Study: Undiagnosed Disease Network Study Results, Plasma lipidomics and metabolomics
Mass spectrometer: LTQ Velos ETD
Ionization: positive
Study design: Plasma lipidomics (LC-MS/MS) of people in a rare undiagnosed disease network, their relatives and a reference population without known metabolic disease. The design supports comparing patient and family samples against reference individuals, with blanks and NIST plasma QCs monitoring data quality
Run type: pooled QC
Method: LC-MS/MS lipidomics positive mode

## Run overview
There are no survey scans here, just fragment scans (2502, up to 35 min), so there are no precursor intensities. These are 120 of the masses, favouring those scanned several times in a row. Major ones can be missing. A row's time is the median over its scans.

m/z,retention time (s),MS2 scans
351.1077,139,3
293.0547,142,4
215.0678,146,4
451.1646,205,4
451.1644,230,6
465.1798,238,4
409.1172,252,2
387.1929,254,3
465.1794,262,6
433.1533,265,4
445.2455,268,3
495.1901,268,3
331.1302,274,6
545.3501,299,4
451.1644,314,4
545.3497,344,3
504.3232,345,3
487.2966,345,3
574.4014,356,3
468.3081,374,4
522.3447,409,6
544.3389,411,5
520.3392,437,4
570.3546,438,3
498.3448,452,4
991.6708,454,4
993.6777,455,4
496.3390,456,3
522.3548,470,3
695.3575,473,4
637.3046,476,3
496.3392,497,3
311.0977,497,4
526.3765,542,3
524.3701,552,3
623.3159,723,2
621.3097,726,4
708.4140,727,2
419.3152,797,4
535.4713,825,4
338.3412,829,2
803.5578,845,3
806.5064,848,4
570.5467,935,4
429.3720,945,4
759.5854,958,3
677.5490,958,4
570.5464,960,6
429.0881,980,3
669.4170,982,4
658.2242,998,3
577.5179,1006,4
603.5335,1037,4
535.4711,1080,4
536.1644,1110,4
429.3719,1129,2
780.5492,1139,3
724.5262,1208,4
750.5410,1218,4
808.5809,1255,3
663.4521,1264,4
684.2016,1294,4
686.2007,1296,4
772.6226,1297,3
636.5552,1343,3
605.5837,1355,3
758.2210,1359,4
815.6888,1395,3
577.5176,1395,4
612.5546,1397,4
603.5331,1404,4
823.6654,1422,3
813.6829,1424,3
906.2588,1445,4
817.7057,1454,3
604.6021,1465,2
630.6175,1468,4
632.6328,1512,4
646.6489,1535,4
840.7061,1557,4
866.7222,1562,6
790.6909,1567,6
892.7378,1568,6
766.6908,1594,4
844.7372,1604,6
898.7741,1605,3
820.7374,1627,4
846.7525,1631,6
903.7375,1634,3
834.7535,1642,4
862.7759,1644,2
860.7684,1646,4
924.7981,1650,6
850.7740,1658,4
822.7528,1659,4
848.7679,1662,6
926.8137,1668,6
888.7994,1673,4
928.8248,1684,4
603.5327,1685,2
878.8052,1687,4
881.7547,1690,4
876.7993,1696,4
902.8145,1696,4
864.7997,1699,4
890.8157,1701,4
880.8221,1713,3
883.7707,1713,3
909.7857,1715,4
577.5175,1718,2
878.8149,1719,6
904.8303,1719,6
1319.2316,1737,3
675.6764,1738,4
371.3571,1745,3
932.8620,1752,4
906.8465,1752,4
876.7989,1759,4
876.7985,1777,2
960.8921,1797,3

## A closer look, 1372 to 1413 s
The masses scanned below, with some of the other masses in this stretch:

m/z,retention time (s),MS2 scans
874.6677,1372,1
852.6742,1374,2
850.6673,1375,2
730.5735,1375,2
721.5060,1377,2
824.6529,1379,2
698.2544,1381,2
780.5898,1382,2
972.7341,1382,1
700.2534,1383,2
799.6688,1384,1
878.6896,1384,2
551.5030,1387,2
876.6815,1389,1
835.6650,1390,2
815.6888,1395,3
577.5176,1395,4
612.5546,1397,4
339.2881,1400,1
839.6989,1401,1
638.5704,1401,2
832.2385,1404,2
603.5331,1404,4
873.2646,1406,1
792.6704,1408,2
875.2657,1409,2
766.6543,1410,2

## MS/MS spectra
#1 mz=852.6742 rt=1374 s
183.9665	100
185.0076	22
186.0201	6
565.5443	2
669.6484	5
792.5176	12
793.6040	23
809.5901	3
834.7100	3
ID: Ion formula probably C50H93NO7P+. The selected precursor is its M+2 isotope peak.

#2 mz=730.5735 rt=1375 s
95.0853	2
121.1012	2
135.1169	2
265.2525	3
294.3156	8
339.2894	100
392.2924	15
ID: Ion formula C41H81NO7P+; adduct and structure open. Estimated probability 1.00. Class: Glycerophospholipids.
Peaks: 294.3156 C20H40N+ | 339.2894 C21H39O3+ | 392.2924 C20H43NO4P+

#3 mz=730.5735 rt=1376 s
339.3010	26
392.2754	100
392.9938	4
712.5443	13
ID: Ion formula probably C41H81NO7P+. A better scan would help confirm this.

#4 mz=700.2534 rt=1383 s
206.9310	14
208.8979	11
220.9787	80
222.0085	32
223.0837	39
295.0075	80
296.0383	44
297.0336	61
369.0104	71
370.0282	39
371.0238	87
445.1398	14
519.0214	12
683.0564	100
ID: Reads as siloxane background ion. A better scan would help confirm this. Estimated probability 0.93.

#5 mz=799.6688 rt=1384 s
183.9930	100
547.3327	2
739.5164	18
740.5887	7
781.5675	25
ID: Likely the lipid SM 41:2;O2 (C46H91N2O6P, [M+H]+). A better scan would help confirm this. Estimated probability 0.86.
Peaks: 183.9930 C7H5O4P+•

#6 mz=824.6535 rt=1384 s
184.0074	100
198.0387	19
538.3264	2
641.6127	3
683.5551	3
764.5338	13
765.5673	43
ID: Ion formula probably C48H91NO7P+. A better scan would help confirm this. Estimated probability 0.87.

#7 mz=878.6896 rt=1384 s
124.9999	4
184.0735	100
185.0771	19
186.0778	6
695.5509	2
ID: A weak lead: PC O-44:6, C52H94NO7P, [M+H]+. The selected precursor is its M+2 isotope peak. Estimated probability 0.63.

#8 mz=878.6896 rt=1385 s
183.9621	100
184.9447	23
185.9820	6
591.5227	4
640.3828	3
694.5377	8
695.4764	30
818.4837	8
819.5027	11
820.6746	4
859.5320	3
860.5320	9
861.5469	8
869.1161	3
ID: Ion formula probably C52H95NO7P+. The selected precursor is its M+2 isotope peak.

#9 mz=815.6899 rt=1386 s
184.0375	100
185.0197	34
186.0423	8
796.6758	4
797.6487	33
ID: A weak lead: SM 42:2;O2, C47H93N2O6P, [M+H]+. The selected precursor is its M+2 isotope peak. Estimated probability 0.58.

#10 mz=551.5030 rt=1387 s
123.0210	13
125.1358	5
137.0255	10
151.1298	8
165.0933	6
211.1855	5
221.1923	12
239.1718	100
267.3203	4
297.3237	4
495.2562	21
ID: Ion formula C35H67O4+; adduct and structure open. A better scan would help confirm this. Some main peaks are unassigned, so the spectrum may be mixed.

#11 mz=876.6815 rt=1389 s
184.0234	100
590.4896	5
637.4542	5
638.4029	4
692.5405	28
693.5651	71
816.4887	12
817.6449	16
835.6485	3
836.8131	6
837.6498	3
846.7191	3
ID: Ion formula probably C52H95NO7P+. A better scan would help confirm this.

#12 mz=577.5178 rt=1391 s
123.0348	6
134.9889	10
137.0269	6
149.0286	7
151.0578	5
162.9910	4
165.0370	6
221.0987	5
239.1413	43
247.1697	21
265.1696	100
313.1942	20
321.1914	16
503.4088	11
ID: Ion formula C37H69O4+; adduct and structure open. A better scan would help confirm this. Some main peaks are unassigned, so the spectrum may be mixed.

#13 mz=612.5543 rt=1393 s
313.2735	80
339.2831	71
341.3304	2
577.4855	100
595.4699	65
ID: Ion formula C37H74NO5+; adduct and structure open. Some main peaks are unassigned, so the spectrum may be mixed.

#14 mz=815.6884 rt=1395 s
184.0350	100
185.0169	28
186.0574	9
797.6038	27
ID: Ion formula probably C47H94N2O6P+. The selected precursor is its M+2 isotope peak.

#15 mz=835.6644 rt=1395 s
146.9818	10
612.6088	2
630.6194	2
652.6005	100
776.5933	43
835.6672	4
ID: Lipid SM 42:2;O2 (C47H93N2O6P, [M+Na]+); chains and positions are not fixed. Estimated probability 0.95.
Peaks: 146.9818 C2H5NaO4P+ | 776.5933 C44H84NNaO6P+ (C3H9N lost) | 835.6672 C47H93N2NaO6P+ (precursor)

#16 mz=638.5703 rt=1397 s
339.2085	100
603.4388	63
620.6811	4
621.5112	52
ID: Ion formula C39H76NO5+; adduct and structure open. A better scan would help confirm this. Some main peaks are unassigned, so the spectrum may be mixed.

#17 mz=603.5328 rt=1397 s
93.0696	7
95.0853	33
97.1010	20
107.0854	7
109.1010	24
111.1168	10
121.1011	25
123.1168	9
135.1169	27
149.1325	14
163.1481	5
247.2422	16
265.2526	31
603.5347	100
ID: Likely formula C39H72O5 ([M+H-H2O]+, ion C39H71O4+). Estimated probability 0.96. Class: Glycerolipids.
Peaks: 93.0696 C7H9+ | 95.0853 C7H11+ | 97.1010 C7H13+ | 107.0854 C8H11+ | 109.1010 C8H13+ | 111.1168 C8H15+ | 121.1011 C9H13+ | 123.1168 C9H15+ | 135.1169 C10H15+ | 149.1325 C11H17+ | 163.1481 C12H19+ | 247.2422 C18H31+ | 265.2526 C18H33O+ | 603.5347 C39H71O4+ (precursor)

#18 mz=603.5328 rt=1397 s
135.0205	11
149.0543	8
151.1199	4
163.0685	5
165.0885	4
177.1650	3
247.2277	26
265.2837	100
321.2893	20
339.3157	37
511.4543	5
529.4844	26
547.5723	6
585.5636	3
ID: Ion formula probably C39H71O4+. A better scan would help confirm this. Some main peaks are unassigned, so the spectrum may be mixed.

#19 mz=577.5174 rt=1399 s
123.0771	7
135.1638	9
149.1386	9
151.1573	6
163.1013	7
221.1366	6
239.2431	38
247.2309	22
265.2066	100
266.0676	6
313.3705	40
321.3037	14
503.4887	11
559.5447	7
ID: Ion formula probably C37H69O4+. A better scan would help confirm this. Some main peaks are unassigned, so the spectrum may be mixed.

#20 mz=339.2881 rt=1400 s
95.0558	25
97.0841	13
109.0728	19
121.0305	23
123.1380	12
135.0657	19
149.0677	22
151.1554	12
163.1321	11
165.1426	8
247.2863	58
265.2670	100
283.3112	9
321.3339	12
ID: Ion formula probably C21H39O3+. A better scan would help confirm this. Some main peaks are unassigned, so the spectrum may be mixed.

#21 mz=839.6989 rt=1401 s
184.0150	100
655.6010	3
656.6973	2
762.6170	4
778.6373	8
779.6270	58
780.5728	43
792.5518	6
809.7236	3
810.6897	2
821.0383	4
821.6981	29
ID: Ion formula C49H96N2O6P+; adduct and structure open. A better scan would help confirm this.

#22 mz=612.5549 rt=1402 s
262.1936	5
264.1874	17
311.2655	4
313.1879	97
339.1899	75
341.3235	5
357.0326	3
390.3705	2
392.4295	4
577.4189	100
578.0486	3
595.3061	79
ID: Ion formula probably C37H74NO5+.

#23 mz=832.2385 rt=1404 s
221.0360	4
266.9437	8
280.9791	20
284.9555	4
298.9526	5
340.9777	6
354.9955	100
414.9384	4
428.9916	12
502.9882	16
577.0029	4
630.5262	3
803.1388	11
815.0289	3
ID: Reads as siloxane background ion. A better scan would help confirm this. Estimated probability 0.93.

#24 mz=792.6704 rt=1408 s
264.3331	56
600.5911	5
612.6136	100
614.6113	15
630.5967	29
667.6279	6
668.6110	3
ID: Ion formula probably C48H90NO7+.

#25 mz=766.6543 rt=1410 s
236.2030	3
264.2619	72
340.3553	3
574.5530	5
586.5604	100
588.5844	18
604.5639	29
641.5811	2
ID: Ion formula probably C46H88NO7+. A better scan would help confirm this.

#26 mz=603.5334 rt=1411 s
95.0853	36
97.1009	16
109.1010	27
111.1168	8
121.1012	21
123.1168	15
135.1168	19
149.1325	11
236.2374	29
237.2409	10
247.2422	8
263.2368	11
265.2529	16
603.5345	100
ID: Likely formula C39H72O5 ([M+H-H2O]+, ion C39H71O4+). Estimated probability 0.87. Class: Glycerolipids.
Peaks: 95.0853 C7H11+ | 97.1009 C7H13+ | 109.1010 C8H13+ | 111.1168 C8H15+ | 121.1012 C9H13+ | 123.1168 C9H15+ | 135.1168 C10H15+ | 149.1325 C11H17+ | 247.2422 C18H31+ | 263.2368 C18H31O+ | 265.2529 C18H33O+ | 603.5345 C39H71O4+ (precursor)

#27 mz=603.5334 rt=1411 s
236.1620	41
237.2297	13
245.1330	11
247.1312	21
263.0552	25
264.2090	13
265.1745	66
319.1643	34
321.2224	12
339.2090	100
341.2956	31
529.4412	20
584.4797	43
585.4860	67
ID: Ion formula C39H71O4+; adduct and structure open. A better scan would help confirm this. Some main peaks are unassigned, so the spectrum may be mixed.

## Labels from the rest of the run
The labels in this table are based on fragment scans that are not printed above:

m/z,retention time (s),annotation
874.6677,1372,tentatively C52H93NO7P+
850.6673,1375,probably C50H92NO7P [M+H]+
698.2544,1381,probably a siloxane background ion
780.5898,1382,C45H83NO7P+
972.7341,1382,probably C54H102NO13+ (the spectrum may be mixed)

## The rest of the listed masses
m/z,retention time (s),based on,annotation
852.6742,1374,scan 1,perhaps an isotope peak of C50H93NO7P+
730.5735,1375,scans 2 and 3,C41H81NO7P+
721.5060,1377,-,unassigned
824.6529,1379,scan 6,tentatively C48H91NO7P+
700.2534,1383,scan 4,probably a siloxane background ion
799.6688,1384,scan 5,"likely SM 41:2;O2, C46H91N2O6P [M+H]+"
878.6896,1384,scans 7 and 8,perhaps an isotope peak of C52H95NO7P+
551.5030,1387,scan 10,probably C35H67O4+ (the spectrum may be mixed)
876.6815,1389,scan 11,tentatively C52H95NO7P+
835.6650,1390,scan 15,"SM 42:2;O2, C47H93N2O6P [M+Na]+"
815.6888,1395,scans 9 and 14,perhaps an isotope peak of C47H94N2O6P+
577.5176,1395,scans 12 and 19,probably C37H69O4+ (the spectrum may be mixed)
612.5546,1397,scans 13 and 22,probably C37H74NO5+ (the spectrum may be mixed)
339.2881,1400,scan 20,tentatively C21H39O3+ (the spectrum may be mixed)
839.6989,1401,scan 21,probably C49H96N2O6P+
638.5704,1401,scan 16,probably C39H76NO5+ (the spectrum may be mixed)
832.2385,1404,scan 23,probably a siloxane background ion
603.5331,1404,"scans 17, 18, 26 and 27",probably C39H72O5 [M+H-H2O]+
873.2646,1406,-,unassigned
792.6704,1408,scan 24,tentatively C48H90NO7+
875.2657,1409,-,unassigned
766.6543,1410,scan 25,tentatively C46H88NO7+